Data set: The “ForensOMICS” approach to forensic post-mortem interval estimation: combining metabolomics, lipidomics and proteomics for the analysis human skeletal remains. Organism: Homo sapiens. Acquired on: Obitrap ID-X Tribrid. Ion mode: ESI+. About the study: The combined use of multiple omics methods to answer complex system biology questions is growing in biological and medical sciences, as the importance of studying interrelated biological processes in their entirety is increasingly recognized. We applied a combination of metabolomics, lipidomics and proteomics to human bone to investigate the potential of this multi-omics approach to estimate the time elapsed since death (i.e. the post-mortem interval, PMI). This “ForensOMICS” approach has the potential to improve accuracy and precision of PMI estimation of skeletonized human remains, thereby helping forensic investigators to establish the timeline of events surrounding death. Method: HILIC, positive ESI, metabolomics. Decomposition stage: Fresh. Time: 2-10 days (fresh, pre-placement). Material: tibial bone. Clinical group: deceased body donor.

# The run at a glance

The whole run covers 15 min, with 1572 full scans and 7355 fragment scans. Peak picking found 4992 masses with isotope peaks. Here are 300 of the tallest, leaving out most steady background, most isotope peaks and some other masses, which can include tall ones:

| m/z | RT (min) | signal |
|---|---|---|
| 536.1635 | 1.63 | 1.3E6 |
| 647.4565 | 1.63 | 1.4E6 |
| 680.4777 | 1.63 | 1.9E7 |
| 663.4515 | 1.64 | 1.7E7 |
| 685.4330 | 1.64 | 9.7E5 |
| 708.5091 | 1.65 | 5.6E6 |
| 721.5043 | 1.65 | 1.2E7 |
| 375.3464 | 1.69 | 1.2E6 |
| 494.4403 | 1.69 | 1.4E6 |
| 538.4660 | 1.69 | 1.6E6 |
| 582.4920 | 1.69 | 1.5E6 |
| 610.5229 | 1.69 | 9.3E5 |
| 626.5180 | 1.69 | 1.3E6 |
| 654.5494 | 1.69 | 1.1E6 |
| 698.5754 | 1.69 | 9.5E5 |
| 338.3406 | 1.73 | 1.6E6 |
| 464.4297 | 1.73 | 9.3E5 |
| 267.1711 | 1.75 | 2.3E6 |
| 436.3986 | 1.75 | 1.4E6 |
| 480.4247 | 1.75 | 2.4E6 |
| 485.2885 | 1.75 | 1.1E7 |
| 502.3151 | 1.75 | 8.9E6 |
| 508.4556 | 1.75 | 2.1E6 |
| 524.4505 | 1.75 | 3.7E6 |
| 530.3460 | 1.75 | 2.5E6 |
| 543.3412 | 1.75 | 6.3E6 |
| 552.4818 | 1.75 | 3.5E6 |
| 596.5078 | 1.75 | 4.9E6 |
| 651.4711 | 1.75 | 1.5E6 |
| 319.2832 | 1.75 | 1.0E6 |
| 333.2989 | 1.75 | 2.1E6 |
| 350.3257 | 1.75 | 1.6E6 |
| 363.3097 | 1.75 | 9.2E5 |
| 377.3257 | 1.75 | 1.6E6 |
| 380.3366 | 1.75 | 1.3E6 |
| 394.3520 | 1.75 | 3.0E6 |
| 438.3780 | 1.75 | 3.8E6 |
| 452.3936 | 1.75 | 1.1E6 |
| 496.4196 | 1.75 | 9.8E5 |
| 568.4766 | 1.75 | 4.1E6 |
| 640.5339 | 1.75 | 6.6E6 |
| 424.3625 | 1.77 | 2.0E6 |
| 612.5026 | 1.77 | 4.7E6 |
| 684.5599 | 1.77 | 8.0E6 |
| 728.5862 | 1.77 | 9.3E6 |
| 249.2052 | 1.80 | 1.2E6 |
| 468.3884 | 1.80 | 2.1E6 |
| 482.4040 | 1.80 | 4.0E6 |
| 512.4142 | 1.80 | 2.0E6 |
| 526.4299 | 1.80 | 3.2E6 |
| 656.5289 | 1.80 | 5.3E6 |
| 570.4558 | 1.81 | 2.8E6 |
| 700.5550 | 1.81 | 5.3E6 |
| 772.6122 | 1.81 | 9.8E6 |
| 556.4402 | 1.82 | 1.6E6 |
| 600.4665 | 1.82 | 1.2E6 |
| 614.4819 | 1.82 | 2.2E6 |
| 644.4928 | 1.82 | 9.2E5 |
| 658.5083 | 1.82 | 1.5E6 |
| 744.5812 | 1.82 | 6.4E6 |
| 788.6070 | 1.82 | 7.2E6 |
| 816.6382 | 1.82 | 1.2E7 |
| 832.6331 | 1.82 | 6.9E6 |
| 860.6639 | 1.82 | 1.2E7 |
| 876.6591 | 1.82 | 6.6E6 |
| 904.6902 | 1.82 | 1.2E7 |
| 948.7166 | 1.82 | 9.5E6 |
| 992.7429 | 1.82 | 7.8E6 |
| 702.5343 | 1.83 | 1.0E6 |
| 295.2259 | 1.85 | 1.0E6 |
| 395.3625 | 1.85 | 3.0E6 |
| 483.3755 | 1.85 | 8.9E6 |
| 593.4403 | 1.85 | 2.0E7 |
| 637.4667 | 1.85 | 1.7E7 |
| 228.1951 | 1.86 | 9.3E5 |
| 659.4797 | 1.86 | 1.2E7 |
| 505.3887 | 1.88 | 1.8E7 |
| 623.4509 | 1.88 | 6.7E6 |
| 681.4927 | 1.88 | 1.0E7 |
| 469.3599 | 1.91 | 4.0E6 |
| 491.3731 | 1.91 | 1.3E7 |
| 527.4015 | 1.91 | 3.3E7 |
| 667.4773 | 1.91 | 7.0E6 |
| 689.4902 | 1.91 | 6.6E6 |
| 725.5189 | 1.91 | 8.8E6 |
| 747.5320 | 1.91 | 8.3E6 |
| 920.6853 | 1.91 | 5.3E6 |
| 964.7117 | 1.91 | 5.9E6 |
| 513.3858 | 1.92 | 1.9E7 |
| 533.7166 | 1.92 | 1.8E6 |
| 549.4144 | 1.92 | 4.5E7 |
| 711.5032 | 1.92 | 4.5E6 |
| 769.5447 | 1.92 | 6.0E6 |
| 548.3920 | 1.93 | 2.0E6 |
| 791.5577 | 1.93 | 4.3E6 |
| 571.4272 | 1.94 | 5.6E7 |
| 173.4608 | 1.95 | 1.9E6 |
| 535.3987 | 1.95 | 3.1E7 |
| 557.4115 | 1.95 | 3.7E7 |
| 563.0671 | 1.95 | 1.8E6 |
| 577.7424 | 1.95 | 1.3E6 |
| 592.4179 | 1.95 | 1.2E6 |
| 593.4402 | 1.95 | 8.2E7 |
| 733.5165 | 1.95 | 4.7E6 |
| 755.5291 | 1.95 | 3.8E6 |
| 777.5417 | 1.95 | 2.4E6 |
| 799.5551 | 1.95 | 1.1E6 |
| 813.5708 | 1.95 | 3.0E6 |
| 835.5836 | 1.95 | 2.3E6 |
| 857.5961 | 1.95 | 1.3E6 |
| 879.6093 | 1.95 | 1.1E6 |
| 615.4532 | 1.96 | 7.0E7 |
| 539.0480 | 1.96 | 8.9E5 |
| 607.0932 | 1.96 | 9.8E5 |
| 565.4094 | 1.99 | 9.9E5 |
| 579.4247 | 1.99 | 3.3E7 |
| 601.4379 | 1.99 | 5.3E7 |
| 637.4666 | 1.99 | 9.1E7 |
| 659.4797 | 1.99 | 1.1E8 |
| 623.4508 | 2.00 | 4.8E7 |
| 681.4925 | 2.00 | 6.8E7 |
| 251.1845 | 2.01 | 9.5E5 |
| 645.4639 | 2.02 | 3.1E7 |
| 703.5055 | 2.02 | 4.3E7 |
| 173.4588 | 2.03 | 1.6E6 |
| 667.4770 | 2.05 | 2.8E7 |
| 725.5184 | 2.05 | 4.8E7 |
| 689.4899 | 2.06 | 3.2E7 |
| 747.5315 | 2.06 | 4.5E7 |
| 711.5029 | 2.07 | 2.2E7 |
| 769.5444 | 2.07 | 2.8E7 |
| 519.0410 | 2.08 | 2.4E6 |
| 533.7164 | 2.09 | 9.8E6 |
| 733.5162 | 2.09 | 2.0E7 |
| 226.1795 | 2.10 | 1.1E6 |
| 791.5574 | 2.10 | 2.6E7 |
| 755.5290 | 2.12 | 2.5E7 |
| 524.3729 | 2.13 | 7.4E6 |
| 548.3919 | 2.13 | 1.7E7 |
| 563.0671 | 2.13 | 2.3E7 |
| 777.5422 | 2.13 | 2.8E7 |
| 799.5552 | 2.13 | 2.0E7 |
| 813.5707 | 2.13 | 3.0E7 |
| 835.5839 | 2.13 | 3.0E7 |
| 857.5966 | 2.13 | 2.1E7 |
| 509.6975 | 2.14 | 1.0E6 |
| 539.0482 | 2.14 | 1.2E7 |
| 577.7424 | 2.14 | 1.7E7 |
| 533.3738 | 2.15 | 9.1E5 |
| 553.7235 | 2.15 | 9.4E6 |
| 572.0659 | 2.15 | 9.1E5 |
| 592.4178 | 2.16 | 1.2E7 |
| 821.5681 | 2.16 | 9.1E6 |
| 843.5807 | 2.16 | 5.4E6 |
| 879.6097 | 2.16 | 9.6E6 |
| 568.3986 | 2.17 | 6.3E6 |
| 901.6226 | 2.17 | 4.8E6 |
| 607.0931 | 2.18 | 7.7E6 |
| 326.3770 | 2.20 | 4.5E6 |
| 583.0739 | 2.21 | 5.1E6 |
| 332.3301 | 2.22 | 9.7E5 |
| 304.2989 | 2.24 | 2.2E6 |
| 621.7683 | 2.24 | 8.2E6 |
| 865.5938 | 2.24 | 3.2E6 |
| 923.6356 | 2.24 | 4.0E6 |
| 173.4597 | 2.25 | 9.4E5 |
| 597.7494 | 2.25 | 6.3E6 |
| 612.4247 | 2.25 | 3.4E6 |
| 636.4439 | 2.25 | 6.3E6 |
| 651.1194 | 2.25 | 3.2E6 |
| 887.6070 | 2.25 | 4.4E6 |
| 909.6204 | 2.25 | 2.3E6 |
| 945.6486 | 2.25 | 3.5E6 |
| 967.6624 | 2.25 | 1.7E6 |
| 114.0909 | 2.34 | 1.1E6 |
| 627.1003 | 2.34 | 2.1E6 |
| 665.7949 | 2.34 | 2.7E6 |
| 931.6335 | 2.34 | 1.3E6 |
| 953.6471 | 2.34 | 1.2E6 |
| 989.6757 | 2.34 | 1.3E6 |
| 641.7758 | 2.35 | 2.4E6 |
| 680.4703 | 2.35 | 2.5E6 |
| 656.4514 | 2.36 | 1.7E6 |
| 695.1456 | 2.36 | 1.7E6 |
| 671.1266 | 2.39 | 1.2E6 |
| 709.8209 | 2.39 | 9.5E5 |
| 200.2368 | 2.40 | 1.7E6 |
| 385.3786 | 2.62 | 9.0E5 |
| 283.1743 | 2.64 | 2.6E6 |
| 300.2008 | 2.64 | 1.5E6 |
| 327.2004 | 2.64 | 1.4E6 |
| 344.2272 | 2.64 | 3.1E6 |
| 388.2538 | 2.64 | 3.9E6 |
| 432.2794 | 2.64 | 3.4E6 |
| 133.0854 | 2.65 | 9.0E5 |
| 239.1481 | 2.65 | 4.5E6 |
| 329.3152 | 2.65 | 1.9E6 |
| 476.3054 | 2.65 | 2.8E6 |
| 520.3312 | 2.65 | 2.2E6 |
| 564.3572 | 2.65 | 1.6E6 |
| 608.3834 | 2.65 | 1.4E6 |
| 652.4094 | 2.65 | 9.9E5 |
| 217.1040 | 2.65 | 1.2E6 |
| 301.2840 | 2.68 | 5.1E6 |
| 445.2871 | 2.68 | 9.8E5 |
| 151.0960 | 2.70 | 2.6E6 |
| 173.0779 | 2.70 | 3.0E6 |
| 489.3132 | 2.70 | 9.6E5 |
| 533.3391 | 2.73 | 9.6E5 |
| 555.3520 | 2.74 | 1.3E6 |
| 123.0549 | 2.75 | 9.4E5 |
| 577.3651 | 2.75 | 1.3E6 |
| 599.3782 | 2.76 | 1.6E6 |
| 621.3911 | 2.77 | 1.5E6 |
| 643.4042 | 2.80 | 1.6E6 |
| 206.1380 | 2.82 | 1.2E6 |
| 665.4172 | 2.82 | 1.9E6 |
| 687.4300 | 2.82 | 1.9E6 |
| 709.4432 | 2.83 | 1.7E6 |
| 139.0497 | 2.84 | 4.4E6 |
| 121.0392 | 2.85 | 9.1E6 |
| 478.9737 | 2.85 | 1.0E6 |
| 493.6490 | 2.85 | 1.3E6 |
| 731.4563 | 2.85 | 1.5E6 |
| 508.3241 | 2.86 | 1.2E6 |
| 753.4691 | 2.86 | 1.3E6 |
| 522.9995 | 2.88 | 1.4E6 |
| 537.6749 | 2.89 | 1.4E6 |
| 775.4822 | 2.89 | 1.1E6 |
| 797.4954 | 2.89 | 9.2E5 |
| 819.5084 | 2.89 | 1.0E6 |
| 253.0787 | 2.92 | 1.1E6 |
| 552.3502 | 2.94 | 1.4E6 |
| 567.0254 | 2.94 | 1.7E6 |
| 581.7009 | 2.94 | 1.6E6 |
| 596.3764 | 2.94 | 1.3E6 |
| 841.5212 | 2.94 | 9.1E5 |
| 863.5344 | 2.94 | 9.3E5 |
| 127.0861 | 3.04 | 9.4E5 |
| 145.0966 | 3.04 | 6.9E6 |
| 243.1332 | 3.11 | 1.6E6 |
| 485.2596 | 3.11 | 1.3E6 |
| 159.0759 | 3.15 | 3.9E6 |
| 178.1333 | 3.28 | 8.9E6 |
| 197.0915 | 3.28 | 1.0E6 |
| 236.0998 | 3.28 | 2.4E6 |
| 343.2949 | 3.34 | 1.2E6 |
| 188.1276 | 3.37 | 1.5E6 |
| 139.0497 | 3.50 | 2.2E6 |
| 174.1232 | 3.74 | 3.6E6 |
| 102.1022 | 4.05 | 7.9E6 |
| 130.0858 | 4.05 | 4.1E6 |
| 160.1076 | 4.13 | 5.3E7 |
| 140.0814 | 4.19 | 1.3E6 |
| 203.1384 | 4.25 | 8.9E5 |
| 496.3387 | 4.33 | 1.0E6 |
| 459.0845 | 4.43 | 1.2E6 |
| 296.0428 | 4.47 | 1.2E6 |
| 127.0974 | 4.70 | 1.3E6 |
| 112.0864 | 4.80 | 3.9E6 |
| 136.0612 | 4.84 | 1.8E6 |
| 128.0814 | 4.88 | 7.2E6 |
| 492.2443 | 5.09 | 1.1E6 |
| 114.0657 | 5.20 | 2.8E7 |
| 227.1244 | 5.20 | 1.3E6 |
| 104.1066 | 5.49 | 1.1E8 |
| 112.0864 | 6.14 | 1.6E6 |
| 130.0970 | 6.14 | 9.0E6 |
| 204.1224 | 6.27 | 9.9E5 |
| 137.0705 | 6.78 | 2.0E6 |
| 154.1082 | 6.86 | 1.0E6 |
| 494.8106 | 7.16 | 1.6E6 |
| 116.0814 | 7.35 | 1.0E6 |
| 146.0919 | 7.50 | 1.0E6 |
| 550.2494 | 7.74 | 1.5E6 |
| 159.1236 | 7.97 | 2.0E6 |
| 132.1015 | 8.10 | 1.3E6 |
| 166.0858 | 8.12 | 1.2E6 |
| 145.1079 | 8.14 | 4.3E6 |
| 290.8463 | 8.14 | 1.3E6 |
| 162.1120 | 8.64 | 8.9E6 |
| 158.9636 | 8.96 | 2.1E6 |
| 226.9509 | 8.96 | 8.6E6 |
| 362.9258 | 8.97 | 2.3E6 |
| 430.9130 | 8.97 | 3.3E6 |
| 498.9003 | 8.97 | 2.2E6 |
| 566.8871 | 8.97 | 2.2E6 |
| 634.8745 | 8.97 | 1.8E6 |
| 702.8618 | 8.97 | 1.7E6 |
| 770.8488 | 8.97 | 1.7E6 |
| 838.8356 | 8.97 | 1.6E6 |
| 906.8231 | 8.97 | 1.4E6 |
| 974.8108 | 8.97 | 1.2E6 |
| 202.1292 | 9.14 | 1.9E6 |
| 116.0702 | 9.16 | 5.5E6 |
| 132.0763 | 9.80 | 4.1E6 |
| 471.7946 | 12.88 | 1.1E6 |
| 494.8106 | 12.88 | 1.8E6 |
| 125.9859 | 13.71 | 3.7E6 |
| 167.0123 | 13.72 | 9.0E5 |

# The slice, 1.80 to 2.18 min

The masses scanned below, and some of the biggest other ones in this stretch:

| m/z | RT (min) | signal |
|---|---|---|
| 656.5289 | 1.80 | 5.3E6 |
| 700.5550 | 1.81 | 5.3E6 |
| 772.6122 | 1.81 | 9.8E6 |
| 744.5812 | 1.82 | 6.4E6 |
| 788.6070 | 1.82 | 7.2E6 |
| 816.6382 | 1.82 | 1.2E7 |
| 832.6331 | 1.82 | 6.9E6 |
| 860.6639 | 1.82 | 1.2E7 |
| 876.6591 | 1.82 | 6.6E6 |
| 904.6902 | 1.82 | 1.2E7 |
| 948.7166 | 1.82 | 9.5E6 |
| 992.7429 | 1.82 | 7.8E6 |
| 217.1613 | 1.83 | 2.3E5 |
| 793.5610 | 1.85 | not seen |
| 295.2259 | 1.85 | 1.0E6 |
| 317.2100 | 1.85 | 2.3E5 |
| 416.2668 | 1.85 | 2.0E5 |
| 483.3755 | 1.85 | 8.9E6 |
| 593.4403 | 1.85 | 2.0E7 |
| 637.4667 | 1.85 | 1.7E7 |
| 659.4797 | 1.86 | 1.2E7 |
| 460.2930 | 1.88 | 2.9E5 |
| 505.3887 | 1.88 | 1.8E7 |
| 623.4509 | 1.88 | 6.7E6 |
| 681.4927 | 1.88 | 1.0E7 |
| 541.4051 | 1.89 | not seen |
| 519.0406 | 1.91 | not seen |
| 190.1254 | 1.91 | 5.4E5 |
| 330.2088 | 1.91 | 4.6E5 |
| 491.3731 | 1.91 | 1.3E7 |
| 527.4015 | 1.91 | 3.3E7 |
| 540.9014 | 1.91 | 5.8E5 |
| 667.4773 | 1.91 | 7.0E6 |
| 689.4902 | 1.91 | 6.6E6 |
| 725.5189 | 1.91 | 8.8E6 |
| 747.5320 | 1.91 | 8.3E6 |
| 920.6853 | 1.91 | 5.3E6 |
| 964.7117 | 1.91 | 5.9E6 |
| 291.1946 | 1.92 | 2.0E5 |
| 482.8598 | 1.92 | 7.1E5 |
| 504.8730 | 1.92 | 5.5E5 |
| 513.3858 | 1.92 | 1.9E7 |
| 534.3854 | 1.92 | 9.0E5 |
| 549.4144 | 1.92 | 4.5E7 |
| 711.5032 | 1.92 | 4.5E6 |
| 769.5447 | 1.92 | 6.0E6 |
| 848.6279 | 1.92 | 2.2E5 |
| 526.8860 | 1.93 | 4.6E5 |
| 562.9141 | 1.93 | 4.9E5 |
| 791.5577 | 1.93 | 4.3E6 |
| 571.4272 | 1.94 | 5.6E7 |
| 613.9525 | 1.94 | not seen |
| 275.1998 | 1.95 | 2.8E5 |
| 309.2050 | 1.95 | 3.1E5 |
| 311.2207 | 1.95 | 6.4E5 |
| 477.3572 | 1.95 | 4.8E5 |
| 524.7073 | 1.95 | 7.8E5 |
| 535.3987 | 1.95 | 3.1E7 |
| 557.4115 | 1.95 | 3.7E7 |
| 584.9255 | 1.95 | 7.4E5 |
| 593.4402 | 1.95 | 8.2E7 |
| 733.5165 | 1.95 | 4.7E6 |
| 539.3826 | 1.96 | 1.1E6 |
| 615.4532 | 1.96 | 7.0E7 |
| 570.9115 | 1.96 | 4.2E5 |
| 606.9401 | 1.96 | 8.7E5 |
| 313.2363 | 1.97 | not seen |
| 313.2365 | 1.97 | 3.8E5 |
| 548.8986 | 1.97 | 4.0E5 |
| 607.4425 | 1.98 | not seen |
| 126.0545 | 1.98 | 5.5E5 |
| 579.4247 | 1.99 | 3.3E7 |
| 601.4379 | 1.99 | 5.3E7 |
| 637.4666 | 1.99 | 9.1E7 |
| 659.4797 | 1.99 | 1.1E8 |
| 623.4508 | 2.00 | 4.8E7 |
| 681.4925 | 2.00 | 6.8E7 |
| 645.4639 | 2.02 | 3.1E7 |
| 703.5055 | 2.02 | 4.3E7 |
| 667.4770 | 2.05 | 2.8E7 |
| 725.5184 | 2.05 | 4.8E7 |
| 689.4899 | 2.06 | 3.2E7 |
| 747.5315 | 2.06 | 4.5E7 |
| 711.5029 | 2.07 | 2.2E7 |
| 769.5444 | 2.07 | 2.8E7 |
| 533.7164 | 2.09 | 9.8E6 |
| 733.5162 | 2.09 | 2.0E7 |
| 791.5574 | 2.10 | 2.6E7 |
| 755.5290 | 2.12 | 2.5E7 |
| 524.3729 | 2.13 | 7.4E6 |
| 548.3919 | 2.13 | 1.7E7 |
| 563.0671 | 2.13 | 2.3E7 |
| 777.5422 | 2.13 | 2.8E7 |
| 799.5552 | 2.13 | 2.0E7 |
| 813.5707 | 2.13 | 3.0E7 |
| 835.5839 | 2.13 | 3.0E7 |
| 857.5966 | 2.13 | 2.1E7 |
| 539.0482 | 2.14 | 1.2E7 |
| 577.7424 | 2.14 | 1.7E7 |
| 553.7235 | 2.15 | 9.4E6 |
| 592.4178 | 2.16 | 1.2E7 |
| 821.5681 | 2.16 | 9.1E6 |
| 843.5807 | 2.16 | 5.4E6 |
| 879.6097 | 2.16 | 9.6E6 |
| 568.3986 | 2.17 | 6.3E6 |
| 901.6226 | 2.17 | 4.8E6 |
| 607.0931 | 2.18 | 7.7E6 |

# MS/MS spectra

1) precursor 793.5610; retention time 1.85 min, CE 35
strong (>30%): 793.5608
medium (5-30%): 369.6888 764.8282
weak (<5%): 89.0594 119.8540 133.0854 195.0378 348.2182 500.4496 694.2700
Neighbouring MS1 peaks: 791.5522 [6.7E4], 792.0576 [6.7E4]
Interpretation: Best ion formula, uncertain: C40H82NaO13+. Another ion of the same compound would help confirm this.

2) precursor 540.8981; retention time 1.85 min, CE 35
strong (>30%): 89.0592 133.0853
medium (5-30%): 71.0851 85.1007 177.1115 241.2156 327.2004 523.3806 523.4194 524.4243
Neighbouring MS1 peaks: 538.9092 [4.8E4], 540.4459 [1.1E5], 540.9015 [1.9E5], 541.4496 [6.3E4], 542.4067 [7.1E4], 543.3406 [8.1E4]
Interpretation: Unknown.

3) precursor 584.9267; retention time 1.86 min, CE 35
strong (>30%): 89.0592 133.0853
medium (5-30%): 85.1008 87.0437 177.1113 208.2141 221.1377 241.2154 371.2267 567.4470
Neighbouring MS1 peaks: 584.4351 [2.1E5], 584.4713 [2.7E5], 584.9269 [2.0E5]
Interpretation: Likely multiply charged ion. Another ion of the same compound would help confirm this. Estimated probability 0.90. The spectrum may be mixed.

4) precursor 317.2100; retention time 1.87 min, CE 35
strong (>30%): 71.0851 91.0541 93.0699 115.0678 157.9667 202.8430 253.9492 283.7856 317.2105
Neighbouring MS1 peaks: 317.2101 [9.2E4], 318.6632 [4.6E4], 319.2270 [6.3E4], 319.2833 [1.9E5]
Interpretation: C20H29O3+; most likely C20H28O3 as [M+H]+. No structure assigned.

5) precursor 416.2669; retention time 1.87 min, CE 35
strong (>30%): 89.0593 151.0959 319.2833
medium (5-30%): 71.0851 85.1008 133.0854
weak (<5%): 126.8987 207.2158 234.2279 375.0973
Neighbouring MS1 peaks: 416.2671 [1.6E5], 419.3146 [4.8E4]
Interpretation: [M+NH4]+ of C18H38O7S; a weak lead is 2-[2-(2-dodecoxyethoxy)ethoxy]ethyl hydrogen sulfate, CCCCCCCCCCCCOCCOCCOCCOS(=O)(=O)O or something close to it. Estimated probability 0.68. Likely class: Organic sulfuric acids and derivatives.
Annotated peaks: 71.0851 C5H11+ | 85.1008 C6H13+ | 89.0593 C4H9O2+ | 133.0854 C6H13O3+ | 151.0959 C6H15O4+ | 319.2833 C18H39O4+

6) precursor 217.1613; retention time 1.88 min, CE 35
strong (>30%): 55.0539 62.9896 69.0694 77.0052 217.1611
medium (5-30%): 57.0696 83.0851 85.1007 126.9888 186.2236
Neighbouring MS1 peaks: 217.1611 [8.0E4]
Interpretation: C12H25OS+; most likely C12H24OS as [M+H]+. No structure assigned. This scan alone may not settle the call. Estimated probability 0.88.
Annotated peaks: 55.0539 C4H7+ | 57.0696 C4H9+ | 62.9896 CH3OS+ | 69.0694 C5H9+ | 77.0052 C2H5OS+ | 83.0851 C6H11+ | 85.1007 C6H13+ | 217.1611 precursor

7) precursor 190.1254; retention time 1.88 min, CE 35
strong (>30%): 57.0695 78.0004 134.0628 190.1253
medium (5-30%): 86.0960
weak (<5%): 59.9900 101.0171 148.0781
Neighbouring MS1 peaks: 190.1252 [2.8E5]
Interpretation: C9H20NOS+; most likely C9H19NOS as [M+H]+. No structure assigned. Estimated probability 0.86.
Annotated peaks: 57.0695 C4H9+ | 59.9900 CH2NS+ | 78.0004 CH4NOS+ | 86.0960 C5H12N+ | 134.0628 C5H12NOS+ | 148.0781 C6H14NOS+ | 190.1253 precursor

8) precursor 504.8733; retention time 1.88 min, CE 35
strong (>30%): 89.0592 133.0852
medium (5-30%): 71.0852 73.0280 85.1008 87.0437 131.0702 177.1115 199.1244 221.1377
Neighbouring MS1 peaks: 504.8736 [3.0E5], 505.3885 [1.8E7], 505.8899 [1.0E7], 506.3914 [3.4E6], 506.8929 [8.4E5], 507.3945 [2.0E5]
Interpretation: Not annotated. The spectrum may be mixed.

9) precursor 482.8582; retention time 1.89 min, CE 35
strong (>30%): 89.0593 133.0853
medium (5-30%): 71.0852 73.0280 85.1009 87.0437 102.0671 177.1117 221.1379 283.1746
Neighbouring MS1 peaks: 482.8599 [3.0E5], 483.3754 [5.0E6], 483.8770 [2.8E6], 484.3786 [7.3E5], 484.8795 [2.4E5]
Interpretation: Unknown. The spectrum may be mixed.

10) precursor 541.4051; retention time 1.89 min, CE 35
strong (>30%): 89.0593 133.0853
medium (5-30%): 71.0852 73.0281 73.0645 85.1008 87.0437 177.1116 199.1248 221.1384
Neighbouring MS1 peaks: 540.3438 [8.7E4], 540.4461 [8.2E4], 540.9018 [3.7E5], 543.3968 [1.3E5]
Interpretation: Formula candidates: C29H58NaO7+, score 0.09.

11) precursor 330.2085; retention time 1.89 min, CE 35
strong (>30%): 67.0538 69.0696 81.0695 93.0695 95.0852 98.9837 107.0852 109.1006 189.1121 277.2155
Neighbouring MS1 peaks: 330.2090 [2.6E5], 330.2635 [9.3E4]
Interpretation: No confident match or formula.

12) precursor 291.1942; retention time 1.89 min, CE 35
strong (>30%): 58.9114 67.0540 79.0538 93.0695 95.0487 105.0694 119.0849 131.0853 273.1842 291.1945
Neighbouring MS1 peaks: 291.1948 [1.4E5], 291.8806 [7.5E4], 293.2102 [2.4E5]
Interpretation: The ion is C18H27O3+. Estimated probability 0.98.
Annotated peaks: 67.0540 C5H7+ | 79.0538 C6H7+ | 93.0695 C7H9+ | 95.0487 C6H7O+ | 105.0694 C8H9+ | 119.0849 C9H11+ | 131.0853 C10H11+ | 273.1842 C18H25O2+ | 291.1945 precursor

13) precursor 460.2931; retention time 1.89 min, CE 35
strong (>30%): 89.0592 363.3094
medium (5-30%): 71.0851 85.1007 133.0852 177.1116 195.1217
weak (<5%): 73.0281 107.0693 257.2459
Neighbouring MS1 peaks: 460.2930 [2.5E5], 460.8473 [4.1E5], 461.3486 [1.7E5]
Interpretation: Likely CCCCCCCCCCCCOCCOCCOCCOCCOS(=O)(=O)O or a close isomer (C20H42O8S, [M+NH4]+). Estimated probability 0.75. Likely class: Organic sulfuric acids and derivatives. The spectrum may be mixed.
Annotated peaks: 71.0851 C5H11+ | 85.1007 C6H13+ | 89.0592 C4H9O2+ | 133.0852 C6H13O3+ | 177.1116 C8H17O4+ | 195.1217 C8H19O5+ | 363.3094 C20H43O5+

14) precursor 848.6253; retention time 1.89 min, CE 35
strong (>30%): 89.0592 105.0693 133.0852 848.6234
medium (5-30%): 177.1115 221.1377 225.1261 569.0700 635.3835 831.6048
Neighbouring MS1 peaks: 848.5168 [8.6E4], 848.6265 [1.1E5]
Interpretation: No annotation.

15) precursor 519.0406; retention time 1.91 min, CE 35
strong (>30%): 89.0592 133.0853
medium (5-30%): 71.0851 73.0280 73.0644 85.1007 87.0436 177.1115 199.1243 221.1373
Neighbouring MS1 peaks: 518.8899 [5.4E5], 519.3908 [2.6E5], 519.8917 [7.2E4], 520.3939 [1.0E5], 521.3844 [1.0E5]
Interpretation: Unknown.

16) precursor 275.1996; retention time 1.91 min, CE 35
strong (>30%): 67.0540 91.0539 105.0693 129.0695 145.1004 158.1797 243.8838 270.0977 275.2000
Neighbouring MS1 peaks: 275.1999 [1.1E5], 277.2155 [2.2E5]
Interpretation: The ion is C18H27O2+. Estimated probability 0.99.
Annotated peaks: 67.0540 C5H7+ | 91.0539 C7H7+ | 105.0693 C8H9+ | 129.0695 C10H9+ | 145.1004 C11H13+ | 275.2000 precursor

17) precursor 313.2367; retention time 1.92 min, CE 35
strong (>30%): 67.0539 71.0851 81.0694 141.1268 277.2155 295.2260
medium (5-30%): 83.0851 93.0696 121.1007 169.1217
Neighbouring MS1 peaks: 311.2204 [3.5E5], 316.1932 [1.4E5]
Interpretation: C18H33O4+; most likely C18H32O4 as [M+H]+. No structure assigned. Estimated probability 0.80.
Annotated peaks: 67.0539 C5H7+ | 71.0851 C5H11+ | 81.0694 C6H9+ | 83.0851 C6H11+ | 93.0696 C7H9+ | 121.1007 C9H13+ | 141.1268 C9H17O+ | 169.1217 C10H17O2+ | 277.2155 C18H29O2+ | 295.2260 C18H31O3+
Structure candidates for C18H32O4 [M+H]+, most likely first: CCCCCC(=O)CCCC(=O)CCCCCCCC(=O)O (in silico) 0.14 | other 0.86

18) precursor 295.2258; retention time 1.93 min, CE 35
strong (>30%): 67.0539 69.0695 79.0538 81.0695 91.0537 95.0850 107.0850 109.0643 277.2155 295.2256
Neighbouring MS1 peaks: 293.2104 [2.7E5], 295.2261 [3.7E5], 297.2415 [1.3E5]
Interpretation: The ion is C18H31O3+. Estimated probability 1.00.
Annotated peaks: 67.0539 C5H7+ | 69.0695 C5H9+ | 79.0538 C6H7+ | 81.0695 C6H9+ | 91.0537 C7H7+ | 95.0850 C7H11+ | 107.0850 C8H11+ | 109.0643 C7H9O+ | 277.2155 C18H29O2+ | 295.2256 precursor

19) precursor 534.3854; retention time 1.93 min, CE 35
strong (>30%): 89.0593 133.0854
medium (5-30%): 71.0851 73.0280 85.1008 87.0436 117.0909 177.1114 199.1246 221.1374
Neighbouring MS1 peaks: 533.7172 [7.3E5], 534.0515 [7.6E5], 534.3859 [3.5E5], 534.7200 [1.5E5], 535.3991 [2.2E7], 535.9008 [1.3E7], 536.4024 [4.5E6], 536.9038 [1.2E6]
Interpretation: No confident match or formula. The spectrum may be mixed.

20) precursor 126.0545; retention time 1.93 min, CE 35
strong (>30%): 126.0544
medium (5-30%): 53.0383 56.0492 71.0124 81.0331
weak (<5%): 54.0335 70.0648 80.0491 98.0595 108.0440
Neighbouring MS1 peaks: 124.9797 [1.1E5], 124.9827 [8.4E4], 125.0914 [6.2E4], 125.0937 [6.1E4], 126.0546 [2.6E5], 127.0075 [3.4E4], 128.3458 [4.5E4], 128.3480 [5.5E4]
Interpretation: C6H8NO2+; most likely C6H7NO2 as [M+H]+. No structure assigned. Estimated probability 0.99.
Annotated peaks: 53.0383 C4H5+ | 54.0335 C3H4N+ | 56.0492 C3H6N+ | 70.0648 C4H8N+ | 71.0124 C3H3O2+ | 80.0491 C5H6N+ | 81.0331 C5H5O+ | 98.0595 C5H8NO+ | 108.0440 C6H6NO+ | 126.0544 precursor
Structure candidates for C6H7NO2 [M+H]+, most likely first: 2-methyl-4H-1,4-oxazepin-5-one, CC1=CNC(=O)C=CO1 0.06 | Cc1occc(=O)c1N (in silico) 0.04 | Cc1c(N)occc1=O (in silico) 0.03 | other 0.87

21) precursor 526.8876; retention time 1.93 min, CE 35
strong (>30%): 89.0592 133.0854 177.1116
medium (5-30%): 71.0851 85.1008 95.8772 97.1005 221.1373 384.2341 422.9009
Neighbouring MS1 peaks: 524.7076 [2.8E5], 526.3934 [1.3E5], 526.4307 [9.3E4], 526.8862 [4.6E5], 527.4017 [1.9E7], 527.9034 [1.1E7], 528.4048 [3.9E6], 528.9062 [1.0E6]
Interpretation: Unassigned. The spectrum may be mixed.

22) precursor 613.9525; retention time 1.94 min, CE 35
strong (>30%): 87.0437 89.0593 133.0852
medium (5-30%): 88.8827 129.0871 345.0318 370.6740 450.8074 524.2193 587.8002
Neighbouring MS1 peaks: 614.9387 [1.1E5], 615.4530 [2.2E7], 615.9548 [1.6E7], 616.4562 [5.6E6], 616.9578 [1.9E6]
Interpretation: No annotation.

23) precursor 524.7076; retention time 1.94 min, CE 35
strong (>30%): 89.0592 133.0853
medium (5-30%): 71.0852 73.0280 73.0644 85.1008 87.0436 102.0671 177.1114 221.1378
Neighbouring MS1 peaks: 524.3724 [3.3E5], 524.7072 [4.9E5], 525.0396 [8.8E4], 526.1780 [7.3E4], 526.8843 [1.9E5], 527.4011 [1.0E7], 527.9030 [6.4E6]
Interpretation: Unassigned.

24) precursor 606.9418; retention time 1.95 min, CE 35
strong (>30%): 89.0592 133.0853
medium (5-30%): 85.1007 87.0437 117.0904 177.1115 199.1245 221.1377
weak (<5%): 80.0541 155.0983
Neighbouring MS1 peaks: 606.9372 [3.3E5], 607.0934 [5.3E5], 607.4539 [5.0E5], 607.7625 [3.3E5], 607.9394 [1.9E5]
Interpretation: No annotation. The spectrum may be mixed.

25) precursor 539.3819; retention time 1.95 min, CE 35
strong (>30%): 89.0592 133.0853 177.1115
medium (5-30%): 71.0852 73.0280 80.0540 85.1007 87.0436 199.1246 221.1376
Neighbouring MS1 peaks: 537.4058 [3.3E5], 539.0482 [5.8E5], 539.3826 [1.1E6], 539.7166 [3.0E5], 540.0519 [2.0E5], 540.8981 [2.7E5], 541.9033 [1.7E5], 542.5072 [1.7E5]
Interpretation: No confident match or formula.

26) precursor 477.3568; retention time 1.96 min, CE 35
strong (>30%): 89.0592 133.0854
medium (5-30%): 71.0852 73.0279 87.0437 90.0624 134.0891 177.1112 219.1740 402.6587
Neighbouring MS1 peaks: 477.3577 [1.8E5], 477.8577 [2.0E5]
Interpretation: Likely multiply charged ion. Another ion of the same compound would help confirm this. Estimated probability 0.90. The spectrum may be mixed.

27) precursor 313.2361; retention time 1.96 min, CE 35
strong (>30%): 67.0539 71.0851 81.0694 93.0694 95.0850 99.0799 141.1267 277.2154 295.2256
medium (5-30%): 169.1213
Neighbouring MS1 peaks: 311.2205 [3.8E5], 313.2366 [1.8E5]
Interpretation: C18H33O4+; most likely C18H32O4 as [M+H]+. No structure assigned. Estimated probability 0.79.
Annotated peaks: 67.0539 C5H7+ | 71.0851 C5H11+ | 81.0694 C6H9+ | 93.0694 C7H9+ | 95.0850 C7H11+ | 99.0799 C6H11O+ | 141.1267 C9H17O+ | 169.1213 C10H17O2+ | 277.2154 C18H29O2+ | 295.2256 C18H31O3+
Structure candidates for C18H32O4 [M+H]+, most likely first: CCCCCC(=O)CCCC(=O)CCCCCCCC(=O)O (in silico) 0.14 | other 0.86

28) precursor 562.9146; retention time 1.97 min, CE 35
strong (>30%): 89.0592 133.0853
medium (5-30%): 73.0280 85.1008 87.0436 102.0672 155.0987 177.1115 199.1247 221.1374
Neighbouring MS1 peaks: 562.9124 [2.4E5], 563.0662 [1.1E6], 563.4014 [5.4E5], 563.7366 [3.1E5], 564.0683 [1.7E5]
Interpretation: Unassigned. The spectrum may be mixed.

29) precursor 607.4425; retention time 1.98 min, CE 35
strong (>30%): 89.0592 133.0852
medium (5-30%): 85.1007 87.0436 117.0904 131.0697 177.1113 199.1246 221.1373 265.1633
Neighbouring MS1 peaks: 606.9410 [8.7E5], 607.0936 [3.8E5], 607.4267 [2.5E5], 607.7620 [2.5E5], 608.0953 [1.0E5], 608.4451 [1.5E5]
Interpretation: Unassigned.

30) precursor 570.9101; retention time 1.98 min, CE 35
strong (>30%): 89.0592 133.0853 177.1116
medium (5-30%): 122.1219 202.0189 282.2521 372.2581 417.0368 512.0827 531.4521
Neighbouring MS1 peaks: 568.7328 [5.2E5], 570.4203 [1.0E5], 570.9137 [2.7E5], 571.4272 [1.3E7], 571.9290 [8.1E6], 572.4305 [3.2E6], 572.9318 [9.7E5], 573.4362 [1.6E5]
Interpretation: Not annotated. The spectrum may be mixed.

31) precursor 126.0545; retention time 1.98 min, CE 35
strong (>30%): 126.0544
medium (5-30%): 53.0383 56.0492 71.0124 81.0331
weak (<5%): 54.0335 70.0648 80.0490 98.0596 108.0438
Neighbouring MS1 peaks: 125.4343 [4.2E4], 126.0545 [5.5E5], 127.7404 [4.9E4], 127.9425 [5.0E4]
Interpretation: C6H8NO2+; most likely C6H7NO2 as [M+H]+. No structure assigned. Estimated probability 0.99.
Annotated peaks: 53.0383 C4H5+ | 54.0335 C3H4N+ | 56.0492 C3H6N+ | 70.0648 C4H8N+ | 71.0124 C3H3O2+ | 80.0490 C5H6N+ | 81.0331 C5H5O+ | 98.0596 C5H8NO+ | 108.0438 C6H6NO+ | 126.0544 precursor
Structure candidates for C6H7NO2 [M+H]+, most likely first: 2-methyl-4H-1,4-oxazepin-5-one, CC1=CNC(=O)C=CO1 0.06 | Cc1occc(=O)c1N (in silico) 0.04 | Cc1c(N)occc1=O (in silico) 0.03 | other 0.87

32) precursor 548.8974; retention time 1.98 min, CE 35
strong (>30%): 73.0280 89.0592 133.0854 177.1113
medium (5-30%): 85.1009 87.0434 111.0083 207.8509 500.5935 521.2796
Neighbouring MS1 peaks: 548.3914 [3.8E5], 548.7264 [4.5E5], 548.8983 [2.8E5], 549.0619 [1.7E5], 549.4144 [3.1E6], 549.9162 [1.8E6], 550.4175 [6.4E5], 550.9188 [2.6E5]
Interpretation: Not annotated. The spectrum may be mixed.

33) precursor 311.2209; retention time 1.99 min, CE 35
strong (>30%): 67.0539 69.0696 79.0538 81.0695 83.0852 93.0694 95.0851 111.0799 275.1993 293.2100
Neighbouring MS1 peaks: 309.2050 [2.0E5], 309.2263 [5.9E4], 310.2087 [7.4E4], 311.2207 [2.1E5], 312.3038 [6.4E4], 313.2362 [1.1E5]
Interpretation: The ion is C18H31O4+. Estimated probability 1.00.
Annotated peaks: 67.0539 C5H7+ | 69.0696 C5H9+ | 79.0538 C6H7+ | 81.0695 C6H9+ | 83.0852 C6H11+ | 93.0694 C7H9+ | 95.0851 C7H11+ | 111.0799 C7H11O+ | 275.1993 C18H27O2+ | 293.2100 C18H29O3+

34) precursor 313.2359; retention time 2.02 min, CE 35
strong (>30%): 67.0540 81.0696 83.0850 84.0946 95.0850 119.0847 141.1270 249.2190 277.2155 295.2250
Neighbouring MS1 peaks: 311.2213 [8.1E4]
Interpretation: The ion is C18H33O4+. Estimated probability 0.98. Likely class: Fatty Acyls.
Annotated peaks: 67.0540 C5H7+ | 81.0696 C6H9+ | 83.0850 C6H11+ | 95.0850 C7H11+ | 119.0847 C9H11+ | 141.1270 C9H17O+ | 277.2155 C18H29O2+ | 295.2250 C18H31O3+

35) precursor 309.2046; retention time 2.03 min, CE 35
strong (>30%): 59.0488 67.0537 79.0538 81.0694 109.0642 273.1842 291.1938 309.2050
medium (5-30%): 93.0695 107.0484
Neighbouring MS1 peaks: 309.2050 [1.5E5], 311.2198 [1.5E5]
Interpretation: The ion is C18H29O4+. Estimated probability 1.00.
Annotated peaks: 59.0488 C3H7O+ | 67.0537 C5H7+ | 79.0538 C6H7+ | 81.0694 C6H9+ | 93.0695 C7H9+ | 107.0484 C7H7O+ | 109.0642 C7H9O+ | 273.1842 C18H25O2+ | 291.1938 C18H27O3+ | 309.2050 precursor

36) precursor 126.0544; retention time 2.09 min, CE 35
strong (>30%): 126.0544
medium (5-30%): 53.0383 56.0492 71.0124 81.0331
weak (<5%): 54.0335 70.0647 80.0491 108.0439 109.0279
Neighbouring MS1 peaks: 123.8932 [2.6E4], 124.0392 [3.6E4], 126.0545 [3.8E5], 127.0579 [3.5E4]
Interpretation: C6H8NO2+; most likely C6H7NO2 as [M+H]+. No structure assigned. Estimated probability 0.99.
Annotated peaks: 53.0383 C4H5+ | 54.0335 C3H4N+ | 56.0492 C3H6N+ | 70.0647 C4H8N+ | 71.0124 C3H3O2+ | 80.0491 C5H6N+ | 81.0331 C5H5O+ | 108.0439 C6H6NO+ | 109.0279 C6H5O2+ | 126.0544 precursor
Structure candidates for C6H7NO2 [M+H]+, most likely first: 2-methyl-4H-1,4-oxazepin-5-one, CC1=CNC(=O)C=CO1 0.06 | Cc1occc(=O)c1N (in silico) 0.04 | Cc1c(N)occc1=O (in silico) 0.03 | other 0.87

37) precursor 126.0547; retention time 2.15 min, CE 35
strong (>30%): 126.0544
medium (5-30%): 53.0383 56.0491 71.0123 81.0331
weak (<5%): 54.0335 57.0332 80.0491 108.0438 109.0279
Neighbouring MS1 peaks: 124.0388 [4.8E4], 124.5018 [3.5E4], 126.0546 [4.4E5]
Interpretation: C6H8NO2+; most likely C6H7NO2 as [M+H]+. No structure assigned. Estimated probability 0.99.
Annotated peaks: 53.0383 C4H5+ | 54.0335 C3H4N+ | 56.0491 C3H6N+ | 57.0332 C3H5O+ | 71.0123 C3H3O2+ | 80.0491 C5H6N+ | 81.0331 C5H5O+ | 108.0438 C6H6NO+ | 109.0279 C6H5O2+ | 126.0544 precursor
Structure candidates for C6H7NO2 [M+H]+, most likely first: 2-methyl-4H-1,4-oxazepin-5-one, CC1=CNC(=O)C=CO1 0.06 | Cc1occc(=O)c1N (in silico) 0.04 | Cc1c(N)occc1=O (in silico) 0.03 | other 0.87

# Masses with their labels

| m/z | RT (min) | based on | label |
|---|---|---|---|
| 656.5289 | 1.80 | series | probably an ethoxylated polymer, in a series 44.026 Da apart in neutral mass |
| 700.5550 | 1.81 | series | probably an ethoxylated polymer, in a series 44.026 Da apart in neutral mass |
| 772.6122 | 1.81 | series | probably an ethoxylated polymer, in a series 44.026 Da apart in neutral mass |
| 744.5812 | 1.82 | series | probably an ethoxylated polymer, in a series 44.026 Da apart in neutral mass |
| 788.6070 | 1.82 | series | probably an ethoxylated polymer, in a series 44.026 Da apart in neutral mass |
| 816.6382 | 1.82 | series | probably an ethoxylated polymer, in a series 44.026 Da apart in neutral mass |
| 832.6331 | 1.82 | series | probably an ethoxylated polymer, in a series 44.026 Da apart in neutral mass |
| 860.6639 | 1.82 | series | probably an ethoxylated polymer, in a series 44.026 Da apart in neutral mass |
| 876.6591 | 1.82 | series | probably an ethoxylated polymer, in a series 44.026 Da apart in neutral mass |
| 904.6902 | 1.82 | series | probably an ethoxylated polymer, in a series 44.026 Da apart in neutral mass |
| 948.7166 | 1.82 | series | probably an ethoxylated polymer, in a series 44.026 Da apart in neutral mass |
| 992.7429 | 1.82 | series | probably an ethoxylated polymer, in a series 44.026 Da apart in neutral mass |
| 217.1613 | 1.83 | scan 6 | probably C12H24OS [M+H]+ |
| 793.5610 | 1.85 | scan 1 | tentatively C40H82NaO13+ (not in the survey scan, so doubtful) |
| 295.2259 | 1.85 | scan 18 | C18H31O3+ |
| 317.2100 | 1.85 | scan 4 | probably C20H28O3 [M+H]+ |
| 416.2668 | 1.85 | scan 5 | tentatively 2-[2-(2-dodecoxyethoxy)ethoxy]ethyl hydrogen sulfate or an isomer, C18H38O7S [M+NH4]+, usually a lab contaminant |
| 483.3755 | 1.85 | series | probably an ethoxylated polymer, in a series 44.026 Da apart in neutral mass |
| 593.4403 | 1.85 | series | probably an ethoxylated polymer, in a series 44.026 Da apart in neutral mass |
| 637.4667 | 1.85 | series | probably an ethoxylated polymer, in a series 44.026 Da apart in neutral mass |
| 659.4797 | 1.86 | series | probably an ethoxylated polymer, in a series 44.026 Da apart in neutral mass |
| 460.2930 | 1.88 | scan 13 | likely CCCCCCCCCCCCOCCOCCOCCOCCOS(=O)(=O)O or an isomer, C20H42O8S [M+NH4]+ (the spectrum may be mixed), usually a lab contaminant |
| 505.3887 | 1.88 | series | probably an ethoxylated polymer, in a series 44.026 Da apart in neutral mass |
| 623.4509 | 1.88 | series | probably an ethoxylated polymer, in a series 44.026 Da apart in neutral mass |
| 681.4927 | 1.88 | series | probably an ethoxylated polymer, in a series 44.026 Da apart in neutral mass |
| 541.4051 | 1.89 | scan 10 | unknown |
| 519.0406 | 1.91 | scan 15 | unknown |
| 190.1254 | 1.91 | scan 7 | probably C9H19NOS [M+H]+ |
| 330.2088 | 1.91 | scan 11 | unknown |
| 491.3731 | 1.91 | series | probably an ethoxylated polymer, in a series 44.026 Da apart in neutral mass |
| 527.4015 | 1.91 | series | probably an ethoxylated polymer, in a series 44.026 Da apart in neutral mass |
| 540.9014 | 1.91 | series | probably an ethoxylated polymer, in a series 44.026 Da apart in neutral mass |
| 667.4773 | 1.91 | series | probably an ethoxylated polymer, in a series 44.026 Da apart in neutral mass |
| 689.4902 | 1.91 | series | probably an ethoxylated polymer, in a series 44.026 Da apart in neutral mass |
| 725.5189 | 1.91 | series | probably an ethoxylated polymer, in a series 44.026 Da apart in neutral mass |
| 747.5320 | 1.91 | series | probably an ethoxylated polymer, in a series 44.026 Da apart in neutral mass |
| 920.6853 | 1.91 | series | probably an ethoxylated polymer, in a series 44.026 Da apart in neutral mass |
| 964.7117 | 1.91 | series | probably an ethoxylated polymer, in a series 44.026 Da apart in neutral mass |
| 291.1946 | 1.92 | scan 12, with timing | C18H27O3+, probably an in-source fragment of the molecule that gives 309.2050 (C18H29O4+) |
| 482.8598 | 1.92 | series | probably an ethoxylated polymer, in a series 44.026 Da apart in neutral mass |
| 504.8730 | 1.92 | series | probably an ethoxylated polymer, in a series 44.026 Da apart in neutral mass |
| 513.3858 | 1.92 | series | probably an ethoxylated polymer, in a series 44.026 Da apart in neutral mass |
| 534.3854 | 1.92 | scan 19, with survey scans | probably an isotope peak of 533.7166 |
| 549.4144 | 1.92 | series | probably an ethoxylated polymer, in a series 44.026 Da apart in neutral mass |
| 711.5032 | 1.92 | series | probably an ethoxylated polymer, in a series 44.026 Da apart in neutral mass |
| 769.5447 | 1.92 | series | probably an ethoxylated polymer, in a series 44.026 Da apart in neutral mass |
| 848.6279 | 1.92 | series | probably an ethoxylated polymer, in a series 44.026 Da apart in neutral mass |
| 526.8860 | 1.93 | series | probably an ethoxylated polymer, in a series 44.026 Da apart in neutral mass |
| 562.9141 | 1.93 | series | probably an ethoxylated polymer, in a series 44.026 Da apart in neutral mass |
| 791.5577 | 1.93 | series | probably an ethoxylated polymer, in a series 44.026 Da apart in neutral mass |
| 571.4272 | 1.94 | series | probably an ethoxylated polymer, in a series 44.026 Da apart in neutral mass |
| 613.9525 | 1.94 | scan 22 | unknown |
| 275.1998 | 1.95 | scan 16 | C18H27O2+ |
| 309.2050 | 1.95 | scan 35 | C18H29O4+ |
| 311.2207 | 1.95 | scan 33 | C18H31O4+ |
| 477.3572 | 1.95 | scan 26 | probably a multiply charged ion, in a PEG-type series, so probably a contaminant |
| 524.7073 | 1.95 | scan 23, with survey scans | probably an isotope peak of 524.3728 |
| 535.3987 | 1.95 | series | probably an ethoxylated polymer, in a series 44.026 Da apart in neutral mass |
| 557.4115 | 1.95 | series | probably an ethoxylated polymer, in a series 44.026 Da apart in neutral mass |
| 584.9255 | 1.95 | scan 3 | probably a multiply charged ion, in a PEG-type series, so probably a contaminant |
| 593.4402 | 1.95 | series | probably an ethoxylated polymer, in a series 44.026 Da apart in neutral mass |
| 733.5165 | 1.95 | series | probably an ethoxylated polymer, in a series 44.026 Da apart in neutral mass |
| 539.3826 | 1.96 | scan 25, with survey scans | probably an isotope peak of 539.0480 |
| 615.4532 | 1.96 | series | probably an ethoxylated polymer, in a series 44.026 Da apart in neutral mass |
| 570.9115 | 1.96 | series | probably an ethoxylated polymer, in a series 44.026 Da apart in neutral mass |
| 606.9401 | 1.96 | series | probably an ethoxylated polymer, in a series 44.026 Da apart in neutral mass |
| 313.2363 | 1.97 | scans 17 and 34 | probably C18H32O4 [M+H]+ (not in the survey scan, so doubtful) |
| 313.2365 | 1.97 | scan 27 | probably C18H32O4 [M+H]+ |
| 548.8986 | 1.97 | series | probably an ethoxylated polymer, in a series 44.026 Da apart in neutral mass |
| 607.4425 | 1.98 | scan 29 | unknown |
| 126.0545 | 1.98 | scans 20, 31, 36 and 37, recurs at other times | probably C6H7NO2 [M+H]+ (perhaps background, or a peak's tail) |
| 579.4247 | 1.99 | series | probably an ethoxylated polymer, in a series 44.026 Da apart in neutral mass |
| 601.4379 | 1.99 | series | probably an ethoxylated polymer, in a series 44.026 Da apart in neutral mass |
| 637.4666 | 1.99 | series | probably an ethoxylated polymer, in a series 44.026 Da apart in neutral mass |
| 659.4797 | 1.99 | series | probably an ethoxylated polymer, in a series 44.026 Da apart in neutral mass |
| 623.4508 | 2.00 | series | probably an ethoxylated polymer, in a series 44.026 Da apart in neutral mass |
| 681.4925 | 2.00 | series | probably an ethoxylated polymer, in a series 44.026 Da apart in neutral mass |
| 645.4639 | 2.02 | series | probably an ethoxylated polymer, in a series 44.026 Da apart in neutral mass |
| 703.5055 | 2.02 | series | probably an ethoxylated polymer, in a series 44.026 Da apart in neutral mass |
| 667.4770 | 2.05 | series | probably an ethoxylated polymer, in a series 44.026 Da apart in neutral mass |
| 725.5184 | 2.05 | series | probably an ethoxylated polymer, in a series 44.026 Da apart in neutral mass |
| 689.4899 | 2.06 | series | probably an ethoxylated polymer, in a series 44.026 Da apart in neutral mass |
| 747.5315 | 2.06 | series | probably an ethoxylated polymer, in a series 44.026 Da apart in neutral mass |
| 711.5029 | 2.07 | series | probably an ethoxylated polymer, in a series 44.026 Da apart in neutral mass |
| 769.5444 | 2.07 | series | probably an ethoxylated polymer, in a series 44.026 Da apart in neutral mass |
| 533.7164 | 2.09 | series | probably an ethoxylated polymer, in a series 44.026 Da apart in neutral mass |
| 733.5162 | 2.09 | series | probably an ethoxylated polymer, in a series 44.026 Da apart in neutral mass |
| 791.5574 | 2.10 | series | probably an ethoxylated polymer, in a series 44.026 Da apart in neutral mass |
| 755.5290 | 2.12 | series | probably an ethoxylated polymer, in a series 44.026 Da apart in neutral mass |
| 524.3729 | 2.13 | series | probably an ethoxylated polymer, in a series 44.026 Da apart in neutral mass |
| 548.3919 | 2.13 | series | probably an ethoxylated polymer, in a series 44.026 Da apart in neutral mass |
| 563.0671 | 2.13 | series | probably an ethoxylated polymer, in a series 44.026 Da apart in neutral mass |
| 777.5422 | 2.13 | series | probably an ethoxylated polymer, in a series 44.026 Da apart in neutral mass |
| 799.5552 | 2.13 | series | probably an ethoxylated polymer, in a series 44.026 Da apart in neutral mass |
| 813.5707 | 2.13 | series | probably an ethoxylated polymer, in a series 44.026 Da apart in neutral mass |
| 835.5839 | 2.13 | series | probably an ethoxylated polymer, in a series 44.026 Da apart in neutral mass |
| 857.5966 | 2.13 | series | probably an ethoxylated polymer, in a series 44.026 Da apart in neutral mass |
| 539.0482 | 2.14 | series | probably an ethoxylated polymer, in a series 44.026 Da apart in neutral mass |
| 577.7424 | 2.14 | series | probably an ethoxylated polymer, in a series 44.026 Da apart in neutral mass |
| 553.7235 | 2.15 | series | probably an ethoxylated polymer, in a series 44.026 Da apart in neutral mass |
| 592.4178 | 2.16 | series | probably an ethoxylated polymer, in a series 44.026 Da apart in neutral mass |
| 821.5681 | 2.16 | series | probably an ethoxylated polymer, in a series 44.026 Da apart in neutral mass |
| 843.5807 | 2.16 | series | probably an ethoxylated polymer, in a series 44.026 Da apart in neutral mass |
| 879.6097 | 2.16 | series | probably an ethoxylated polymer, in a series 44.026 Da apart in neutral mass |
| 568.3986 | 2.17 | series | probably an ethoxylated polymer, in a series 44.026 Da apart in neutral mass |
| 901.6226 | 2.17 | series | probably an ethoxylated polymer, in a series 44.026 Da apart in neutral mass |
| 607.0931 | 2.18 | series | probably an ethoxylated polymer, in a series 44.026 Da apart in neutral mass |